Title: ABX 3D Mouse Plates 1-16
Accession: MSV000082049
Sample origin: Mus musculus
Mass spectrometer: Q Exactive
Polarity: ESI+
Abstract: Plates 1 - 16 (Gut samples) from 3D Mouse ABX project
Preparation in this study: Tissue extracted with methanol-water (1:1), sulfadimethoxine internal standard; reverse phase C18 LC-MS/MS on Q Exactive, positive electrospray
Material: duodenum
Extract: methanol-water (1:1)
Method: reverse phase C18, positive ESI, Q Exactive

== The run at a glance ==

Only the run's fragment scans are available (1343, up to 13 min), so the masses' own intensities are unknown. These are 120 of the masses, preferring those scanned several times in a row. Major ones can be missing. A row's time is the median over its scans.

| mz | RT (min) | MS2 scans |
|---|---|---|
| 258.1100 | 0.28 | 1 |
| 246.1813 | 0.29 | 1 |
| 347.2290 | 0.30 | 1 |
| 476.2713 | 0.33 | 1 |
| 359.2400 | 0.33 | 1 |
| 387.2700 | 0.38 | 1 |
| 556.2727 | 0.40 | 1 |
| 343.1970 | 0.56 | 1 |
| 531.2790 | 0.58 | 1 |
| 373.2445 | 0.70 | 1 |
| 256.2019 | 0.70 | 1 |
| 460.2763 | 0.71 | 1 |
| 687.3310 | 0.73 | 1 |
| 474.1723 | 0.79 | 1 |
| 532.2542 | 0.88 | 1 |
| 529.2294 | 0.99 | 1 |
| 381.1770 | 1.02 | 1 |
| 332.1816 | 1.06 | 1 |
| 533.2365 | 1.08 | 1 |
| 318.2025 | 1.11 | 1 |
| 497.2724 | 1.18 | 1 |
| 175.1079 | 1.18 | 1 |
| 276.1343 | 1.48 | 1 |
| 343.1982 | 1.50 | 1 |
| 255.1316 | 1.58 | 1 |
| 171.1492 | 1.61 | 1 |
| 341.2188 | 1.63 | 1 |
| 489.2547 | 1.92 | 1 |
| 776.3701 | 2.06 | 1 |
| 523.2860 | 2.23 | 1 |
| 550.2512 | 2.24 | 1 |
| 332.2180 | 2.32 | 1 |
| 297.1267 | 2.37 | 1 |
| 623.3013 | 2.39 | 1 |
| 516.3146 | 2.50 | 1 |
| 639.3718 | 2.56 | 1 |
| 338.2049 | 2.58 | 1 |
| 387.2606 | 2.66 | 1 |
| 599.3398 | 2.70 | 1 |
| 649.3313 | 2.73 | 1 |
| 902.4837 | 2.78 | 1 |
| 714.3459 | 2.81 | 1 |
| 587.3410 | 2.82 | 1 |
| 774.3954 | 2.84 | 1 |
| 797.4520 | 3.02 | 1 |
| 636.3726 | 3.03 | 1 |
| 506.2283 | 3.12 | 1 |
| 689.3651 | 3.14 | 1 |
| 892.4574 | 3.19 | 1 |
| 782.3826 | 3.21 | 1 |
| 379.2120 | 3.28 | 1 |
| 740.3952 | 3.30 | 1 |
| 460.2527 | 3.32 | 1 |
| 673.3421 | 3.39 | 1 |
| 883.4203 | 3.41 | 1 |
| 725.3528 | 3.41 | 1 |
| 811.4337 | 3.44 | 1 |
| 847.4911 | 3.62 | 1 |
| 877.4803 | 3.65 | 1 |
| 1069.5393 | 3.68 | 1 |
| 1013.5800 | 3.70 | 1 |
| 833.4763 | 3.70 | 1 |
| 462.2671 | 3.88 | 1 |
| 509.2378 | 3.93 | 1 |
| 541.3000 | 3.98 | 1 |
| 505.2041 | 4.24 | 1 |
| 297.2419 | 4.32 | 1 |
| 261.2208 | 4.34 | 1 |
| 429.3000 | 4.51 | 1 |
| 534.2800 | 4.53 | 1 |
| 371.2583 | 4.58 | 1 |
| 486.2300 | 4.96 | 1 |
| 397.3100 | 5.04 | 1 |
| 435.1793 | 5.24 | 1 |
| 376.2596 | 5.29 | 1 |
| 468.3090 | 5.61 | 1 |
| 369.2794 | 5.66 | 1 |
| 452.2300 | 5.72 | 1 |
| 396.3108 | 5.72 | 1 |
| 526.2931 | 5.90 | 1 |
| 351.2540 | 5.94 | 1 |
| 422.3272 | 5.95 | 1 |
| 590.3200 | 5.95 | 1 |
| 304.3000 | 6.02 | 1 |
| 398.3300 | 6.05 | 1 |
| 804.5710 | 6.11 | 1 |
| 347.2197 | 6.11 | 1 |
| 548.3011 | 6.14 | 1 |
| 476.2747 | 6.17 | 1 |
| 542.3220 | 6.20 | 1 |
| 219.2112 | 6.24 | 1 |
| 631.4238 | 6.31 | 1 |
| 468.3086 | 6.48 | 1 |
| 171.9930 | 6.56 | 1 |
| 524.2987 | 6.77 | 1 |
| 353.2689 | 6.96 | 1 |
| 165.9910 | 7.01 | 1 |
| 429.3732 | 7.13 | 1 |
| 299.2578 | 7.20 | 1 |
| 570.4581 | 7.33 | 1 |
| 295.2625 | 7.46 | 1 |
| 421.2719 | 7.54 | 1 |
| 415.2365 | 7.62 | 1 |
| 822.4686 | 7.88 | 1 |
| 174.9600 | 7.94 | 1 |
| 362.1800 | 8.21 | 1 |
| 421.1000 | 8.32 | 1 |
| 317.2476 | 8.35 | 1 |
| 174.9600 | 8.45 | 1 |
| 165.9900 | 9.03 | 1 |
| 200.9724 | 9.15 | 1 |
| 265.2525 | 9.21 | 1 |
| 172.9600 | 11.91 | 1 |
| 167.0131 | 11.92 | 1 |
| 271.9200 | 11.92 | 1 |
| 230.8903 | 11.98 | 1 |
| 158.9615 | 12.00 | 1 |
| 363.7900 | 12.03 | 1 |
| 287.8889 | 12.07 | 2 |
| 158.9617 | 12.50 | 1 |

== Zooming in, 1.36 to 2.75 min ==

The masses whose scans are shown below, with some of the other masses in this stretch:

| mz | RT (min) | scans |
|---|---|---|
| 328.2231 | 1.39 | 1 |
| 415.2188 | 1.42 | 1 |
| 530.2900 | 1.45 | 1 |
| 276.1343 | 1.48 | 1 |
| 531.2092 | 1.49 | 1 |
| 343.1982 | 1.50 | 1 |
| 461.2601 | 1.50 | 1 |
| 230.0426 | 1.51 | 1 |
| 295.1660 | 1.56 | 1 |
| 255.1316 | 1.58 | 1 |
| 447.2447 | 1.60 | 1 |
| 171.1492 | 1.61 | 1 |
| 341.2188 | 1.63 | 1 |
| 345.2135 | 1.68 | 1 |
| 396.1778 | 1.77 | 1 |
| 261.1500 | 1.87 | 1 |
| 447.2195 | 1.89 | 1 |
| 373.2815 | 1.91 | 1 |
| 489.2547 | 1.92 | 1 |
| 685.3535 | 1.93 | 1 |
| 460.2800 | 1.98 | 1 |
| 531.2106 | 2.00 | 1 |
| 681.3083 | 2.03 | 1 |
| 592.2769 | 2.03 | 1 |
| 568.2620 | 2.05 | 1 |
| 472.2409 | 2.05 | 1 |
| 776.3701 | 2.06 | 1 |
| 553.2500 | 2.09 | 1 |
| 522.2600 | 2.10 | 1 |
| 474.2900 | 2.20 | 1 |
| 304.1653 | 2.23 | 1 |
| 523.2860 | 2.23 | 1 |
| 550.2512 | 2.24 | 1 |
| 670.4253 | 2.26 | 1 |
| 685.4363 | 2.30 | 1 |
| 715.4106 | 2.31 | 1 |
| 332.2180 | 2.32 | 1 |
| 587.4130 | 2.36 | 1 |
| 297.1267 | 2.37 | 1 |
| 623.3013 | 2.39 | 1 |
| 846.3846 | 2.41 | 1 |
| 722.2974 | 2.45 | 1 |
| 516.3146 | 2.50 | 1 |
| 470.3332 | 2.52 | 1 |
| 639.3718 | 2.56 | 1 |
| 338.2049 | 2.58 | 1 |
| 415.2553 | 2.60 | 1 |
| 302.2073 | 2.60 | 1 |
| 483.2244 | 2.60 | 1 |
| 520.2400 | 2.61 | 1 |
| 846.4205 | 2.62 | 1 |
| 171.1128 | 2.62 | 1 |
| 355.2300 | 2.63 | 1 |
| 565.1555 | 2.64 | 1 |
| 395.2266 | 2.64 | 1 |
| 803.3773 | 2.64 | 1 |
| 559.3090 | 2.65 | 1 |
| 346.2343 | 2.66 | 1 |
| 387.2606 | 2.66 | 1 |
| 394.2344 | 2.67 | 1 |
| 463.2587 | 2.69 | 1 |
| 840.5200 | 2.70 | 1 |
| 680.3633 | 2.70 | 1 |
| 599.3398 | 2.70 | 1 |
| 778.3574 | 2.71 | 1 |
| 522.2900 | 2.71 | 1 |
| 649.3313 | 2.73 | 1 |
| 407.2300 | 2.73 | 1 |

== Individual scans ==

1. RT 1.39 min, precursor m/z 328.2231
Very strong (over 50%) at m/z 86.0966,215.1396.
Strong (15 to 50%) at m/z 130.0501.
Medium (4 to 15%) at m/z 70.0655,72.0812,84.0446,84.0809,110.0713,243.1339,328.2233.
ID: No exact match. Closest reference: H-Ile-Pro-OH, CCC(C)C(N)C(=O)N1CCCC1C(=O)O ([M+H]+ 229.1547), shifted by +99.0684 (+C5H9NO). That gives C16H29N3O4 ([M+H]+). Most simply a valine-size residue added, position undetermined. The formula is firmer than the structure.
Peak assignments:
- m/z 70.0655 C4H8N+
- m/z 72.0812 C4H10N+
- m/z 84.0446 C4H6NO+
- m/z 86.0966 C5H12N+
- m/z 215.1396 C10H19N2O3+ (loss of C6H11NO)
- m/z 328.2233 C16H30N3O4+ (precursor)

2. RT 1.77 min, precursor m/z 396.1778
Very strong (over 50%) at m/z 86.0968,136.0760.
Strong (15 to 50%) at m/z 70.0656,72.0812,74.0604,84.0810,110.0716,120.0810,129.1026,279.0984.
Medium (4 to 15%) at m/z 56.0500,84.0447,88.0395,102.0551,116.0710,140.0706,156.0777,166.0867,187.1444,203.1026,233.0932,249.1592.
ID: Likely formula C18H25N3O7 ([M+H]+, ion C18H26N3O7+). (p = 0.92).
Candidates for C18H25N3O7 [M+H]+, with the chance of each:
- Thr-Glu-Phe, CC(O)C(N)C(=O)NC(CCC(=O)O)C(=O)NC(Cc1ccccc1)C(=O)O 0.54
- Glu-Thr-Phe, CC(O)C(NC(=O)C(N)CCC(=O)O)C(=O)NC(Cc1ccccc1)C(=O)O 0.06
- none of these 0.40
Peak assignments:
- m/z 56.0500 C3H6N+
- m/z 70.0656 C4H8N+
- m/z 72.0812 C4H10N+
- m/z 74.0604 C3H8NO+
- m/z 84.0447 C4H6NO+
- m/z 84.0810 C5H10N+
- m/z 86.0968 C5H12N+
- m/z 88.0395 C3H6NO2+
- m/z 102.0551 C4H8NO2+
- m/z 110.0716 C5H8N3+
- m/z 116.0710 C5H10NO2+
- m/z 120.0810 C8H10N+
- m/z 136.0760 C8H10NO+
- m/z 140.0706 C7H10NO2+
- m/z 156.0777 C6H10N3O2+
- m/z 166.0867 C9H12NO2+
- m/z 187.1444 C9H19N2O2+
- m/z 203.1026 C8H15N2O4+ (loss of C10H11NO3)
- m/z 233.0932 C12H13N2O3+ (loss of C6H13NO4)
- m/z 249.1592 C14H21N2O2+ (loss of C4H5NO5)
- m/z 279.0984 C13H15N2O5+ (loss of C5H11NO2)

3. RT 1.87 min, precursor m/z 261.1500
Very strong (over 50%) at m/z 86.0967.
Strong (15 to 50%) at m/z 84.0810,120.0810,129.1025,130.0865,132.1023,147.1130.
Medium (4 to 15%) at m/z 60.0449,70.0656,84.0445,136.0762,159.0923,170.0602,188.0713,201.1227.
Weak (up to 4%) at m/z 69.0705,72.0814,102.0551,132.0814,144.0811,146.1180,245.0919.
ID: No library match. No formula scored well. Small ions: 70.0656 C4H8N+, 60.0449 C2H6NO+.

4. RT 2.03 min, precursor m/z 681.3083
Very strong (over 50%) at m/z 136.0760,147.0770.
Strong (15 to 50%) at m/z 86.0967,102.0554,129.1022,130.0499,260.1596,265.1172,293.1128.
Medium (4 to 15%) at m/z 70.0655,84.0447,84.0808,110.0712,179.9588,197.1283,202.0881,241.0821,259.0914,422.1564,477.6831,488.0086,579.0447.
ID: Likely formula C30H44N6O12 ([M+H]+, ion C30H45N6O12+). (p = 0.91).
Peak assignments:
- m/z 70.0655 C4H8N+
- m/z 84.0447 C4H6NO+
- m/z 84.0808 C5H10N+
- m/z 86.0967 C5H12N+
- m/z 102.0554 C4H8NO2+
- m/z 110.0712 C5H8N3+
- m/z 130.0499 C5H8NO3+
- m/z 136.0760 C8H10NO+
- m/z 147.0770 C5H11N2O3+
- m/z 197.1283 C10H17N2O2+
- m/z 241.0821 C10H13N2O5+
- m/z 293.1128 C14H17N2O5+
- m/z 422.1564 C19H24N3O8+

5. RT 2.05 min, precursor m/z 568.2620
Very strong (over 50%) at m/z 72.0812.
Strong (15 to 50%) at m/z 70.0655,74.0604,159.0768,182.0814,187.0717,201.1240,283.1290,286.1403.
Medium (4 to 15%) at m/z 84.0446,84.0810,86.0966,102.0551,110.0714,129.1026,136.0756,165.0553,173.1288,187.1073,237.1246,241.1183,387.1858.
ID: Likely formula C25H37N5O10 ([M+H]+, ion C25H38N5O10+). (p = 0.99). Class: Carboxylic acids and derivatives.
Candidates for C25H37N5O10 [M+H]+, with the chance of each:
- CC(C)C(NC(=O)C(CCC(=O)O)NC(=O)CN)C(=O)NC(C(=O)NC(Cc1ccc(O)cc1)C(=O)O)C(C)O (in silico) 0.11
- none of these 0.89
Peak assignments:
- m/z 70.0655 C4H8N+
- m/z 72.0812 C4H10N+
- m/z 74.0604 C3H8NO+
- m/z 84.0446 C4H6NO+
- m/z 84.0810 C5H10N+
- m/z 86.0966 C5H12N+
- m/z 102.0551 C4H8NO2+
- m/z 110.0714 C5H8N3+
- m/z 136.0756 C8H10NO+
- m/z 159.0768 C6H11N2O3+
- m/z 165.0553 C9H9O3+
- m/z 173.1288 C8H17N2O2+
- m/z 182.0814 C9H12NO3+
- m/z 187.0717 C7H11N2O4+
- m/z 187.1073 C8H15N2O3+
- m/z 201.1240 C9H17N2O3+
- m/z 237.1246 C12H17N2O3+
- m/z 241.1183 C11H17N2O4+
- m/z 283.1290 C13H19N2O5+
- m/z 286.1403 C12H20N3O5+

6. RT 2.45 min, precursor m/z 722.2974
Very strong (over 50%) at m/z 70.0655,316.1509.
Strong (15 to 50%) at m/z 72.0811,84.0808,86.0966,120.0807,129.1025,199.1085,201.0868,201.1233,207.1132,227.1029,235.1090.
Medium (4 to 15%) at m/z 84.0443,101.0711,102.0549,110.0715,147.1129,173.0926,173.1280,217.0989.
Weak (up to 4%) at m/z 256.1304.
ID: Likely formula C31H43N7O13 ([M+H]+, ion C31H44N7O13+). (p = 0.89).
Candidates for C31H43N7O13 [M+H]+, with the chance of each:
- CC(NC(=O)C(CCC(=O)O)NC(=O)C1CCCN1C(=O)C(CC(=O)O)NC(=O)CNC(=O)C(Cc1ccccc1)NC(=O)C(N)CO)C(=O)O (in silico) 0.17
- none of these 0.83
Peak assignments:
- m/z 70.0655 C4H8N+
- m/z 72.0811 C4H10N+
- m/z 84.0443 C4H6NO+
- m/z 84.0808 C5H10N+
- m/z 86.0966 C5H12N+
- m/z 101.0711 C4H9N2O+
- m/z 102.0549 C4H8NO2+
- m/z 110.0715 C5H8N3+
- m/z 120.0807 C8H10N+
- m/z 147.1129 C6H15N2O2+
- m/z 173.0926 C7H13N2O3+
- m/z 173.1280 C8H17N2O2+
- m/z 199.1085 C9H15N2O3+
- m/z 201.0868 C8H13N2O4+
- m/z 201.1233 C9H17N2O3+
- m/z 207.1132 C11H15N2O2+
- m/z 227.1029 C10H15N2O4+
- m/z 235.1090 C12H15N2O3+

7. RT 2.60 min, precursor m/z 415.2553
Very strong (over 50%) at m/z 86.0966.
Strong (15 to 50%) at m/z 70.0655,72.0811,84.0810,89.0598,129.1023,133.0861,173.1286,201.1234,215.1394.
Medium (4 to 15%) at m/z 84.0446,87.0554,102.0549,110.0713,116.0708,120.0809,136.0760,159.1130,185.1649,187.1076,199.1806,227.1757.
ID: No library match. Formula candidates: C19H35N4O6+, score 0.23. Small ions: 159.1130 C7H15N2O2+, 136.0760 C8H10NO+, 133.0861 C6H13O3+, 120.0809 C8H10N+, 116.0708 C5H10NO2+, 110.0713 C5H8N3+, 102.0549 C4H8NO2+, 89.0598 C4H9O2+, 86.0966 C5H12N+, 84.0810 C5H10N+, 84.0446 C4H6NO+, 72.0811 C4H10N+, 70.0655 C4H8N+. Possible markers: 133.0861 (polyethylene glycol unit), 89.0598 (polyethylene glycol unit), 86.0966 (leucine or isoleucine immonium).

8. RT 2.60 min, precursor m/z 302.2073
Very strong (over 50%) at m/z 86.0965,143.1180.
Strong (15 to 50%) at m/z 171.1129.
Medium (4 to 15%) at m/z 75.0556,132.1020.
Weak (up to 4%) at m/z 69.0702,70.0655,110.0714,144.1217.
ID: Likely formula C14H27N3O4 ([M+H]+, ion C14H28N3O4+). (p = 0.99).
Candidates for C14H27N3O4 [M+H]+, with the chance of each:
- Gly-Ile-Ile, CCC(C)C(NC(=O)C(NC(=O)CN)C(C)CC)C(=O)O 0.17
- Gly-Leu-Ile, CCC(C)C(NC(=O)C(CC(C)C)NC(=O)CN)C(=O)O 0.05
- Gly-Ile-Leu, CCC(C)C(NC(=O)CN)C(=O)NC(CC(C)C)C(=O)O 0.04
- none of these 0.74
Peak assignments:
- m/z 75.0556 C2H7N2O+
- m/z 86.0965 C5H12N+
- m/z 132.1020 C6H14NO2+ (loss of C8H14N2O2)
- m/z 143.1180 C7H15N2O+ (loss of C7H13NO3)
- m/z 171.1129 C8H15N2O2+ (loss of C6H13NO2)

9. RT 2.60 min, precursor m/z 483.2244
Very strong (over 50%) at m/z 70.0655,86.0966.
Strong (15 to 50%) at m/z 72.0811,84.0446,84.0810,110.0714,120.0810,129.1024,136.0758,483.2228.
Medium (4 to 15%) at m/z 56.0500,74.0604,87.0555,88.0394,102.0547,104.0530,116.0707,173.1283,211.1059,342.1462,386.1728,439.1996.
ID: Likely formula C20H36N4O6S ([M+Na]+, ion C20H36N4NaO6S+). A better scan would help confirm this. (p = 0.92).
Candidates for C20H36N4O6S [M+Na]+, with the chance of each:
- CCC(C)C(NC(=O)C(N)C(C)O)C(=O)NC(CCSC)C(=O)N1CCCC1C(=O)O (in silico) 0.07
- CSCCC(NC(=O)C(CC(C)C)NC(=O)C(N)C(C)O)C(=O)N1CCCC1C(=O)O (in silico) 0.03
- none of these 0.90
Peak assignments:
- m/z 56.0500 C3H6N+
- m/z 70.0655 C4H8N+
- m/z 72.0811 C4H10N+
- m/z 74.0604 C3H8NO+
- m/z 84.0446 C4H6NO+
- m/z 84.0810 C5H10N+
- m/z 86.0966 C5H12N+
- m/z 87.0555 C3H7N2O+
- m/z 88.0394 C3H6NO2+
- m/z 102.0547 C4H8NO2+
- m/z 104.0530 C4H10NS+
- m/z 110.0714 C5H8N3+
- m/z 116.0707 C5H10NO2+
- m/z 120.0810 C8H10N+
- m/z 136.0758 C8H10NO+
- m/z 173.1283 C8H17N2O2+
- m/z 211.1059 C8H16N2NaO3+
- m/z 342.1462 C13H25N3NaO4S+ (loss of C7H11NO2)
- m/z 386.1728 C15H29N3NaO5S+ (loss of C5H7NO)
- m/z 483.2228 C20H36N4NaO6S+ (precursor)

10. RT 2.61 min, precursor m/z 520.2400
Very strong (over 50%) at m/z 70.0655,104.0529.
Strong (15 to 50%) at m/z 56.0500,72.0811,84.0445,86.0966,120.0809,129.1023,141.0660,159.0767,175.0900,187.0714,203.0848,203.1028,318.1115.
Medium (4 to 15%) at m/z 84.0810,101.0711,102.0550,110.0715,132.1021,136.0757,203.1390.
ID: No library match. No formula scored well. Small ions: 159.0767 C6H11N2O3+, 141.0660 C6H9N2O2+, 132.1021 C6H14NO2+, 120.0809 C8H10N+, 102.0550 C4H8NO2+, 101.0711 C4H9N2O+, 86.0966 C5H12N+, 84.0810 C5H10N+, 84.0445 C4H6NO+, 72.0811 C4H10N+, 70.0655 C4H8N+, 56.0500 C3H6N+. Possible markers: 120.0809 (phenylalanine immonium), 86.0966 (leucine or isoleucine immonium), 84.0445 (glutamate or glutamine fragment).

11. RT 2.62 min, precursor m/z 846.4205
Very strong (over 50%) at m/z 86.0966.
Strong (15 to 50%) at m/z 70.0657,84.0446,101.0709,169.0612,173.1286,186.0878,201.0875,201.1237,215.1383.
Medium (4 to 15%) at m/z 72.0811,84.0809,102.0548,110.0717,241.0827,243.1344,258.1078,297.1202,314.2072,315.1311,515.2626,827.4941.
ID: Likely formula C35H59N9O15 ([M+H]+, ion C35H60N9O15+). (p = 0.86). Class: Carboxylic acids and derivatives.
Peak assignments:
- m/z 70.0657 C4H8N+
- m/z 72.0811 C4H10N+
- m/z 84.0446 C4H6NO+
- m/z 84.0809 C5H10N+
- m/z 86.0966 C5H12N+
- m/z 101.0709 C4H9N2O+
- m/z 102.0548 C4H8NO2+
- m/z 110.0717 C5H8N3+
- m/z 169.0612 C7H9N2O3+
- m/z 173.1286 C8H17N2O2+
- m/z 186.0878 C7H12N3O3+
- m/z 201.0875 C8H13N2O4+
- m/z 201.1237 C9H17N2O3+
- m/z 314.2072 C15H28N3O4+

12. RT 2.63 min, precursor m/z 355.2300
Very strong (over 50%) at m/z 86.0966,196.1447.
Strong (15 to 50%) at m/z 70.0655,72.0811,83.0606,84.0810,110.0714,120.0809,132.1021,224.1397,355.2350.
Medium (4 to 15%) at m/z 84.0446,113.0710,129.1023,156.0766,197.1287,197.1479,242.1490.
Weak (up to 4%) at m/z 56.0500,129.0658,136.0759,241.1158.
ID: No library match. No formula scored well. Small ions: 132.1021 C6H14NO2+, 120.0809 C8H10N+, 113.0710 C5H9N2O+, 110.0714 C5H8N3+, 86.0966 C5H12N+, 84.0810 C5H10N+, 84.0446 C4H6NO+, 83.0606 C4H7N2+, 72.0811 C4H10N+, 70.0655 C4H8N+. Possible markers: 120.0809 (phenylalanine immonium), 110.0714 (histidine immonium), 86.0966 (leucine or isoleucine immonium).

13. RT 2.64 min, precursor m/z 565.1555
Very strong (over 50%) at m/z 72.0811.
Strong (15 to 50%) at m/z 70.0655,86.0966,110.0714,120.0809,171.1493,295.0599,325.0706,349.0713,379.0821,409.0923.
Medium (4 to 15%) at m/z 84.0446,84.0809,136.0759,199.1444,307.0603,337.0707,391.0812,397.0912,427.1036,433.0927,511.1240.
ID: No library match. No formula scored well. Precursor loses 3 H2O to 511.1240. Small ions: 136.0759 C8H10NO+, 120.0809 C8H10N+, 110.0714 C5H8N3+, 86.0966 C5H12N+, 84.0809 C5H10N+, 84.0446 C4H6NO+, 72.0811 C4H10N+, 70.0655 C4H8N+. Possible markers: 120.0809 (phenylalanine immonium), 110.0714 (histidine immonium), 86.0966 (leucine or isoleucine immonium).

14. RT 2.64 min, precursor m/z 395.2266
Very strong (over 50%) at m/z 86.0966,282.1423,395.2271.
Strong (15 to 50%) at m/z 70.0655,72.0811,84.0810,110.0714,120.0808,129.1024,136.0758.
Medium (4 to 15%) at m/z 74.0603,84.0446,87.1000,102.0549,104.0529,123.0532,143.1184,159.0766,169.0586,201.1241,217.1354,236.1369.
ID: Best ion formula, uncertain: C17H32N4NaO5+. (p = 0.69).
Peak assignments:
- m/z 70.0655 C4H8N+
- m/z 72.0811 C4H10N+
- m/z 74.0603 C3H8NO+
- m/z 84.0446 C4H6NO+
- m/z 84.0810 C5H10N+
- m/z 86.0966 C5H12N+
- m/z 102.0549 C4H8NO2+
- m/z 110.0714 C5H8N3+
- m/z 120.0808 C8H10N+
- m/z 123.0532 C4H8N2NaO+
- m/z 136.0758 C8H10NO+
- m/z 143.1184 C7H15N2O+
- m/z 159.0766 C6H11N2O3+
- m/z 169.0586 C5H10N2NaO3+
- m/z 201.1241 C9H17N2O3+ (loss of C8H15N2NaO2)
- m/z 236.1369 C10H19N3NaO2+ (loss of C7H13NO3)
- m/z 282.1423 C11H21N3NaO4+ (loss of C6H11NO)
- m/z 395.2271 C17H32N4NaO5+ (precursor)

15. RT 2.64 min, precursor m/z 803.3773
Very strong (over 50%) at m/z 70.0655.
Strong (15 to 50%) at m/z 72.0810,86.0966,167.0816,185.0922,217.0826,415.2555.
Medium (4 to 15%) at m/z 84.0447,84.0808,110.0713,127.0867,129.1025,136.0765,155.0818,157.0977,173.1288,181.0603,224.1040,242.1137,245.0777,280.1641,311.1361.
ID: Likely formula C33H54N8O15 ([M+H]+, ion C33H55N8O15+). (p = 0.78).
Peak assignments:
- m/z 70.0655 C4H8N+
- m/z 72.0810 C4H10N+
- m/z 84.0447 C4H6NO+
- m/z 84.0808 C5H10N+
- m/z 86.0966 C5H12N+
- m/z 110.0713 C5H8N3+
- m/z 127.0867 C6H11N2O+
- m/z 136.0765 C8H10NO+
- m/z 155.0818 C7H11N2O2+
- m/z 157.0977 C7H13N2O2+
- m/z 167.0816 C8H11N2O2+
- m/z 173.1288 C8H17N2O2+
- m/z 181.0603 C8H9N2O3+
- m/z 185.0922 C8H13N2O3+
- m/z 224.1040 C10H14N3O3+
- m/z 242.1137 C10H16N3O4+

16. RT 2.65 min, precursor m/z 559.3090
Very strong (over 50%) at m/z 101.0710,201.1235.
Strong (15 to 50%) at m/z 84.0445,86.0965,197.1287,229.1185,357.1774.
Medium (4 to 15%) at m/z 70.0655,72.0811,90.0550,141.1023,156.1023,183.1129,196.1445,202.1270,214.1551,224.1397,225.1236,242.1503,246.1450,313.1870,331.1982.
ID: Likely formula C24H42N6O9 ([M+H]+, ion C24H43N6O9+). (p = 0.81).
Candidates for C24H42N6O9 [M+H]+, with the chance of each:
- CC(C)CC(NC(=O)C(N)CC(=O)O)C(=O)NC(CCC(N)=O)C(=O)NC(CC(C)C)C(=O)NC(C)C(=O)O (in silico) 0.10
- none of these 0.90
Peak assignments:
- m/z 70.0655 C4H8N+
- m/z 72.0811 C4H10N+
- m/z 84.0445 C4H6NO+
- m/z 86.0965 C5H12N+
- m/z 90.0550 C3H8NO2+
- m/z 101.0710 C4H9N2O+
- m/z 141.1023 C7H13N2O+
- m/z 156.1023 C8H14NO2+
- m/z 183.1129 C9H15N2O2+
- m/z 196.1445 C10H18N3O+
- m/z 197.1287 C10H17N2O2+
- m/z 201.1235 C9H17N2O3+
- m/z 214.1551 C10H20N3O2+
- m/z 224.1397 C11H18N3O2+
- m/z 225.1236 C11H17N2O3+
- m/z 229.1185 C10H17N2O4+
- m/z 242.1503 C11H20N3O3+
- m/z 246.1450 C10H20N3O4+
- m/z 331.1982 C14H27N4O5+
- m/z 357.1774 C15H25N4O6+

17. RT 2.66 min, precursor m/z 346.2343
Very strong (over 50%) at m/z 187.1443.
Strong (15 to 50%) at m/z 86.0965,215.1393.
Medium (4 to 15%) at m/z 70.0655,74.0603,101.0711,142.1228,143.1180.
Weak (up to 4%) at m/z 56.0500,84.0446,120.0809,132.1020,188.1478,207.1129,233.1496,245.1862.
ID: Likely formula C16H31N3O5 ([M+H]+, ion C16H32N3O5+). (p = 0.99).
Candidates for C16H31N3O5 [M+H]+, with the chance of each:
- Thr-Ile-Ile, CCC(C)C(NC(=O)C(NC(=O)C(N)C(C)O)C(C)CC)C(=O)O 0.13
- Thr-Ile-Leu, CCC(C)C(NC(=O)C(N)C(C)O)C(=O)NC(CC(C)C)C(=O)O 0.07
- Thr-Leu-Ile, CCC(C)C(NC(=O)C(CC(C)C)NC(=O)C(N)C(C)O)C(=O)O 0.05
- none of these 0.75
Peak assignments:
- m/z 70.0655 C4H8N+
- m/z 74.0603 C3H8NO+
- m/z 86.0965 C5H12N+
- m/z 101.0711 C4H9N2O+
- m/z 142.1228 C8H16NO+
- m/z 143.1180 C7H15N2O+
- m/z 187.1443 C9H19N2O2+ (loss of C7H13NO3)
- m/z 215.1393 C10H19N2O3+ (loss of C6H13NO2)

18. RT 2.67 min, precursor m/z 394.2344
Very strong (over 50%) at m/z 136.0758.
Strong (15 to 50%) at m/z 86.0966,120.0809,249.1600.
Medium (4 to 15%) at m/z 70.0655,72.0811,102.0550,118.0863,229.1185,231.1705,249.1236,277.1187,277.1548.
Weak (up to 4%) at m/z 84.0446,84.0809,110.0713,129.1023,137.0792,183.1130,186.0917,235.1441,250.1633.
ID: Likely formula C20H31N3O5 ([M+H]+, ion C20H32N3O5+). (p = 0.98).
Candidates for C20H31N3O5 [M+H]+, with the chance of each:
- Tyr-Val-Leu, CC(C)CC(NC(=O)C(NC(=O)C(N)Cc1ccc(O)cc1)C(C)C)C(=O)O 0.07
- Val-Tyr-Ile, CCC(C)C(NC(=O)C(Cc1ccc(O)cc1)NC(=O)C(N)C(C)C)C(=O)O 0.03
- none of these 0.90
Peak assignments:
- m/z 70.0655 C4H8N+
- m/z 72.0811 C4H10N+
- m/z 86.0966 C5H12N+
- m/z 102.0550 C4H8NO2+
- m/z 118.0863 C5H12NO2+
- m/z 120.0809 C8H10N+
- m/z 136.0758 C8H10NO+
- m/z 229.1185 C10H17N2O4+ (loss of C10H15NO)
- m/z 231.1705 C11H23N2O3+ (loss of C9H9NO2)
- m/z 249.1236 C13H17N2O3+ (loss of C7H15NO2)
- m/z 249.1600 C14H21N2O2+ (loss of C6H11NO3)
- m/z 277.1187 C14H17N2O4+ (loss of C6H15NO)
- m/z 277.1548 C15H21N2O3+ (loss of C5H11NO2)

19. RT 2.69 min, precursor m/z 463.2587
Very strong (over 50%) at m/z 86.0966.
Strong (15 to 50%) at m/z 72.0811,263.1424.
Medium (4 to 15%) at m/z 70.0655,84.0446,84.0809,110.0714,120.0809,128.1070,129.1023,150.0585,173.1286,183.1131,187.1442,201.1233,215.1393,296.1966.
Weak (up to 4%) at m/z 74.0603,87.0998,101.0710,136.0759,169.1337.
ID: Likely formula C20H38N4O6S ([M+H]+, ion C20H39N4O6S+). (p = 0.80).
Peak assignments:
- m/z 70.0655 C4H8N+
- m/z 72.0811 C4H10N+
- m/z 84.0446 C4H6NO+
- m/z 84.0809 C5H10N+
- m/z 86.0966 C5H12N+
- m/z 110.0714 C5H8N3+
- m/z 120.0809 C8H10N+
- m/z 128.1070 C7H14NO+
- m/z 150.0585 C5H12NO2S+
- m/z 173.1286 C8H17N2O2+
- m/z 183.1131 C9H15N2O2+
- m/z 187.1442 C9H19N2O2+
- m/z 201.1233 C9H17N2O3+
- m/z 215.1393 C10H19N2O3+
- m/z 263.1424 C11H23N2O3S+
- m/z 296.1966 C15H26N3O3+ (loss of C5H13NO3S)

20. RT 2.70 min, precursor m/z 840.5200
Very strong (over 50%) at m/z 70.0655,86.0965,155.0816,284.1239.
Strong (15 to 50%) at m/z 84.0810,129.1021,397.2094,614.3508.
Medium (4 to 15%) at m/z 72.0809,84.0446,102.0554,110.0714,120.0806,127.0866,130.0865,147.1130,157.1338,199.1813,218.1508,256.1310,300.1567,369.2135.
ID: Likely formula C39H69N9O11 ([M+H]+, ion C39H70N9O11+). (p = 0.75).
Peak assignments:
- m/z 70.0655 C4H8N+
- m/z 72.0809 C4H10N+
- m/z 84.0446 C4H6NO+
- m/z 84.0810 C5H10N+
- m/z 86.0965 C5H12N+
- m/z 102.0554 C4H8NO2+
- m/z 110.0714 C5H8N3+
- m/z 120.0806 C8H10N+
- m/z 127.0866 C6H11N2O+
- m/z 130.0865 C6H12NO2+
- m/z 147.1130 C6H15N2O2+
- m/z 155.0816 C7H11N2O2+
- m/z 157.1338 C8H17N2O+
- m/z 199.1813 C11H23N2O+
- m/z 218.1508 C9H20N3O3+
- m/z 256.1310 C12H14N7+
- m/z 284.1239 C12H18N3O5+
- m/z 614.3508 C27H48N7O9+

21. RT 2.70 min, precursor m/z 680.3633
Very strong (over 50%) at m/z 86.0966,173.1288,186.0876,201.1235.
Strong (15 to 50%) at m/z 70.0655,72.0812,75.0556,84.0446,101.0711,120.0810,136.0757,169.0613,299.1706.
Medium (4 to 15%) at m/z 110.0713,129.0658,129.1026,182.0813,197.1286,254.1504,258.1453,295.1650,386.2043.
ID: Best ion formula, uncertain: C31H50N7O10+. (p = 0.69).
Peak assignments:
- m/z 70.0655 C4H8N+
- m/z 72.0812 C4H10N+
- m/z 75.0556 C2H7N2O+
- m/z 84.0446 C4H6NO+
- m/z 86.0966 C5H12N+
- m/z 101.0711 C4H9N2O+
- m/z 110.0713 C5H8N3+
- m/z 120.0810 C8H10N+
- m/z 129.0658 C5H9N2O2+
- m/z 136.0757 C8H10NO+
- m/z 169.0613 C7H9N2O3+
- m/z 173.1288 C8H17N2O2+
- m/z 182.0813 C9H12NO3+
- m/z 186.0876 C7H12N3O3+
- m/z 197.1286 C10H17N2O2+
- m/z 201.1235 C9H17N2O3+
- m/z 254.1504 C12H20N3O3+
- m/z 295.1650 C15H23N2O4+

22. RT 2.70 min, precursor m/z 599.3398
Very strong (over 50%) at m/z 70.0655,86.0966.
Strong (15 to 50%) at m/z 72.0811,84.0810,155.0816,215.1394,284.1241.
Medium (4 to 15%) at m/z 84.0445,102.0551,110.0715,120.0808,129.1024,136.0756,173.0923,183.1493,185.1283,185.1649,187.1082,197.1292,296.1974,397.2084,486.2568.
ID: Best ion formula, uncertain: C27H47N6O9+. (p = 0.71).
Peak assignments:
- m/z 70.0655 C4H8N+
- m/z 72.0811 C4H10N+
- m/z 84.0445 C4H6NO+
- m/z 84.0810 C5H10N+
- m/z 86.0966 C5H12N+
- m/z 102.0551 C4H8NO2+
- m/z 110.0715 C5H8N3+
- m/z 120.0808 C8H10N+
- m/z 136.0756 C8H10NO+
- m/z 155.0816 C7H11N2O2+
- m/z 173.0923 C7H13N2O3+
- m/z 183.1493 C10H19N2O+
- m/z 185.1283 C9H17N2O2+
- m/z 185.1649 C10H21N2O+
- m/z 187.1082 C8H15N2O3+
- m/z 197.1292 C10H17N2O2+
- m/z 215.1394 C10H19N2O3+
- m/z 284.1241 C12H18N3O5+
- m/z 296.1974 C15H26N3O3+
- m/z 397.2084 C18H29N4O6+
- m/z 486.2568 C21H36N5O8+ (loss of C6H11NO)

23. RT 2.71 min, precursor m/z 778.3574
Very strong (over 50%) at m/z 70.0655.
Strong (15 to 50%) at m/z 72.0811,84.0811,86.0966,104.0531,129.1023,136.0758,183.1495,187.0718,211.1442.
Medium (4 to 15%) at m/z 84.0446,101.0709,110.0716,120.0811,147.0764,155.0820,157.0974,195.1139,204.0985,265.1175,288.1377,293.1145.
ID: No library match. No formula scored well. Small ions: 157.0974 C7H13N2O2+, 155.0820 C7H11N2O2+, 147.0764 C5H11N2O3+, 136.0758 C8H10NO+, 120.0811 C8H10N+, 101.0709 C4H9N2O+, 86.0966 C5H12N+, 84.0811 C5H10N+, 84.0446 C4H6NO+, 72.0811 C4H10N+, 70.0655 C4H8N+. Possible markers: 136.0758 (tyrosine immonium), 86.0966 (leucine or isoleucine immonium), 84.0811 (lysine or pipecolate immonium).

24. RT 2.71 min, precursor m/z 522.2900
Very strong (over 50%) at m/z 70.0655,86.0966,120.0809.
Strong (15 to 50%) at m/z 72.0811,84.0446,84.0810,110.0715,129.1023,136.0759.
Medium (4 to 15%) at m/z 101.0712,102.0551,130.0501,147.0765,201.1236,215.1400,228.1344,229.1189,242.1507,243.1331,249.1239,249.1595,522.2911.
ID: Best ion formula, uncertain: C25H40N5O7+. (p = 0.67).
Peak assignments:
- m/z 70.0655 C4H8N+
- m/z 72.0811 C4H10N+
- m/z 84.0446 C4H6NO+
- m/z 84.0810 C5H10N+
- m/z 86.0966 C5H12N+
- m/z 101.0712 C4H9N2O+
- m/z 102.0551 C4H8NO2+
- m/z 110.0715 C5H8N3+
- m/z 120.0809 C8H10N+
- m/z 130.0501 C5H8NO3+
- m/z 136.0759 C8H10NO+
- m/z 147.0765 C5H11N2O3+
- m/z 201.1236 C9H17N2O3+
- m/z 215.1400 C10H19N2O3+
- m/z 228.1344 C10H18N3O3+
- m/z 229.1189 C10H17N2O4+
- m/z 242.1507 C11H20N3O3+
- m/z 249.1239 C13H17N2O3+
- m/z 249.1595 C14H21N2O2+
- m/z 522.2911 C25H40N5O7+ (precursor)

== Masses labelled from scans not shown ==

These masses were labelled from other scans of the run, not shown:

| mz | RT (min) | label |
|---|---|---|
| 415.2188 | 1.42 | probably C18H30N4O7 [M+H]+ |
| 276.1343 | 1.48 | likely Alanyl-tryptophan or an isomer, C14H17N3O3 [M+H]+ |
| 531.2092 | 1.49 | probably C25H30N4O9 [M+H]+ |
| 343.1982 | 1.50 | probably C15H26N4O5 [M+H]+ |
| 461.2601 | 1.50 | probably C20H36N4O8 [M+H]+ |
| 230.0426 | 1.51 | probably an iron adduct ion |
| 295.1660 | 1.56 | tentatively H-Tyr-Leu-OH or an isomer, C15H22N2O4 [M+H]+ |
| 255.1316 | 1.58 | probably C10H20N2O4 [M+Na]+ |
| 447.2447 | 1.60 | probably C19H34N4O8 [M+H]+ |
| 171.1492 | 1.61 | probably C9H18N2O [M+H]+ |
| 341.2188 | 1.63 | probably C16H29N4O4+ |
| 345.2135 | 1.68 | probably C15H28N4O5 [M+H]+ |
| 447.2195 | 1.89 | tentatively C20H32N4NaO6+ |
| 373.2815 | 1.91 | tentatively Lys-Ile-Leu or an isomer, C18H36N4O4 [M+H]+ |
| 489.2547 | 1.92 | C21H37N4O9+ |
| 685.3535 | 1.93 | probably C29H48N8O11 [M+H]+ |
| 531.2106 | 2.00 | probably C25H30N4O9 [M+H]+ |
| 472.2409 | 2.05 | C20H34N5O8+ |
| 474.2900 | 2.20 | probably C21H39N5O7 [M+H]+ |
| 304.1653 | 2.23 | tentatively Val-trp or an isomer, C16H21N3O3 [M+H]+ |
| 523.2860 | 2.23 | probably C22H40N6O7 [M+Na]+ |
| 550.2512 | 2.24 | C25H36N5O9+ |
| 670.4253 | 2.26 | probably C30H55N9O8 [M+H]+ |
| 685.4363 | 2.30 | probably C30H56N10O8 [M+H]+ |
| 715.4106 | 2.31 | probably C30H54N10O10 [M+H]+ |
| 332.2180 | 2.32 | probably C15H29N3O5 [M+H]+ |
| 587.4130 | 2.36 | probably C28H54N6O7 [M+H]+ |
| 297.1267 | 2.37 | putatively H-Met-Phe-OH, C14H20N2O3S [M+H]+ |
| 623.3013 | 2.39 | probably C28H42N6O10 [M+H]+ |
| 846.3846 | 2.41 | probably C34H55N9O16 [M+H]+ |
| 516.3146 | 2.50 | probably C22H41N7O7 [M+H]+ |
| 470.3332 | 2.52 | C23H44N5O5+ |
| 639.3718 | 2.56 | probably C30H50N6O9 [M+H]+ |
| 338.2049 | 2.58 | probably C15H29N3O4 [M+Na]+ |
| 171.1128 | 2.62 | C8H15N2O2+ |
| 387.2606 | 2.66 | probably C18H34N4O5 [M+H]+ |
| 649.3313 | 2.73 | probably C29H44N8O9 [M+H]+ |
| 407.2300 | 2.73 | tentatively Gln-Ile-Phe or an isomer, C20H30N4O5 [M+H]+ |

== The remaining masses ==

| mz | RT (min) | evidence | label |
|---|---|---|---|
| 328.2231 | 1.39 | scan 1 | probably C16H29N3O4 [M+H]+ |
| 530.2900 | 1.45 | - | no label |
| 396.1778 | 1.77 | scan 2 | probably C18H25N3O7 [M+H]+ |
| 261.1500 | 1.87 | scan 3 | no label |
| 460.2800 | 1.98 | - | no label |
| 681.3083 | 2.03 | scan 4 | probably C30H44N6O12 [M+H]+ |
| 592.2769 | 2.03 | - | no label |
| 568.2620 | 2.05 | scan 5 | probably C25H37N5O10 [M+H]+ |
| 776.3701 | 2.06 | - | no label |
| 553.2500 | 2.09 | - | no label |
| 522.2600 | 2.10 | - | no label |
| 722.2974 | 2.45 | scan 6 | probably C31H43N7O13 [M+H]+ |
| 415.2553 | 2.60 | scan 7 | no label |
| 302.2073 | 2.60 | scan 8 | probably C14H27N3O4 [M+H]+ |
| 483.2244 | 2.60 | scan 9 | probably C20H36N4O6S [M+Na]+ |
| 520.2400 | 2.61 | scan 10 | no label |
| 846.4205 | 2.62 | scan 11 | probably C35H59N9O15 [M+H]+ |
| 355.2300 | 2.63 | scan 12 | no label |
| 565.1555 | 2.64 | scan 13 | no label |
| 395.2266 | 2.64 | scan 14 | tentatively C17H32N4NaO5+ |
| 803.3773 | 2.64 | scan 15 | probably C33H54N8O15 [M+H]+ |
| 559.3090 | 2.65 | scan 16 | probably C24H42N6O9 [M+H]+ |
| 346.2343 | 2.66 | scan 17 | probably C16H31N3O5 [M+H]+ |
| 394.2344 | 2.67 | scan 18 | probably C20H31N3O5 [M+H]+ |
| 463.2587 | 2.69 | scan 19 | probably C20H38N4O6S [M+H]+ |
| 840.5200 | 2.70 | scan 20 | probably C39H69N9O11 [M+H]+ |
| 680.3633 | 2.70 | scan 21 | tentatively C31H50N7O10+ |
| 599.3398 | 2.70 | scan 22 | tentatively C27H47N6O9+ |
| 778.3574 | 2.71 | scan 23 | no label |
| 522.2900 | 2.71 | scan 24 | tentatively C25H40N5O7+ |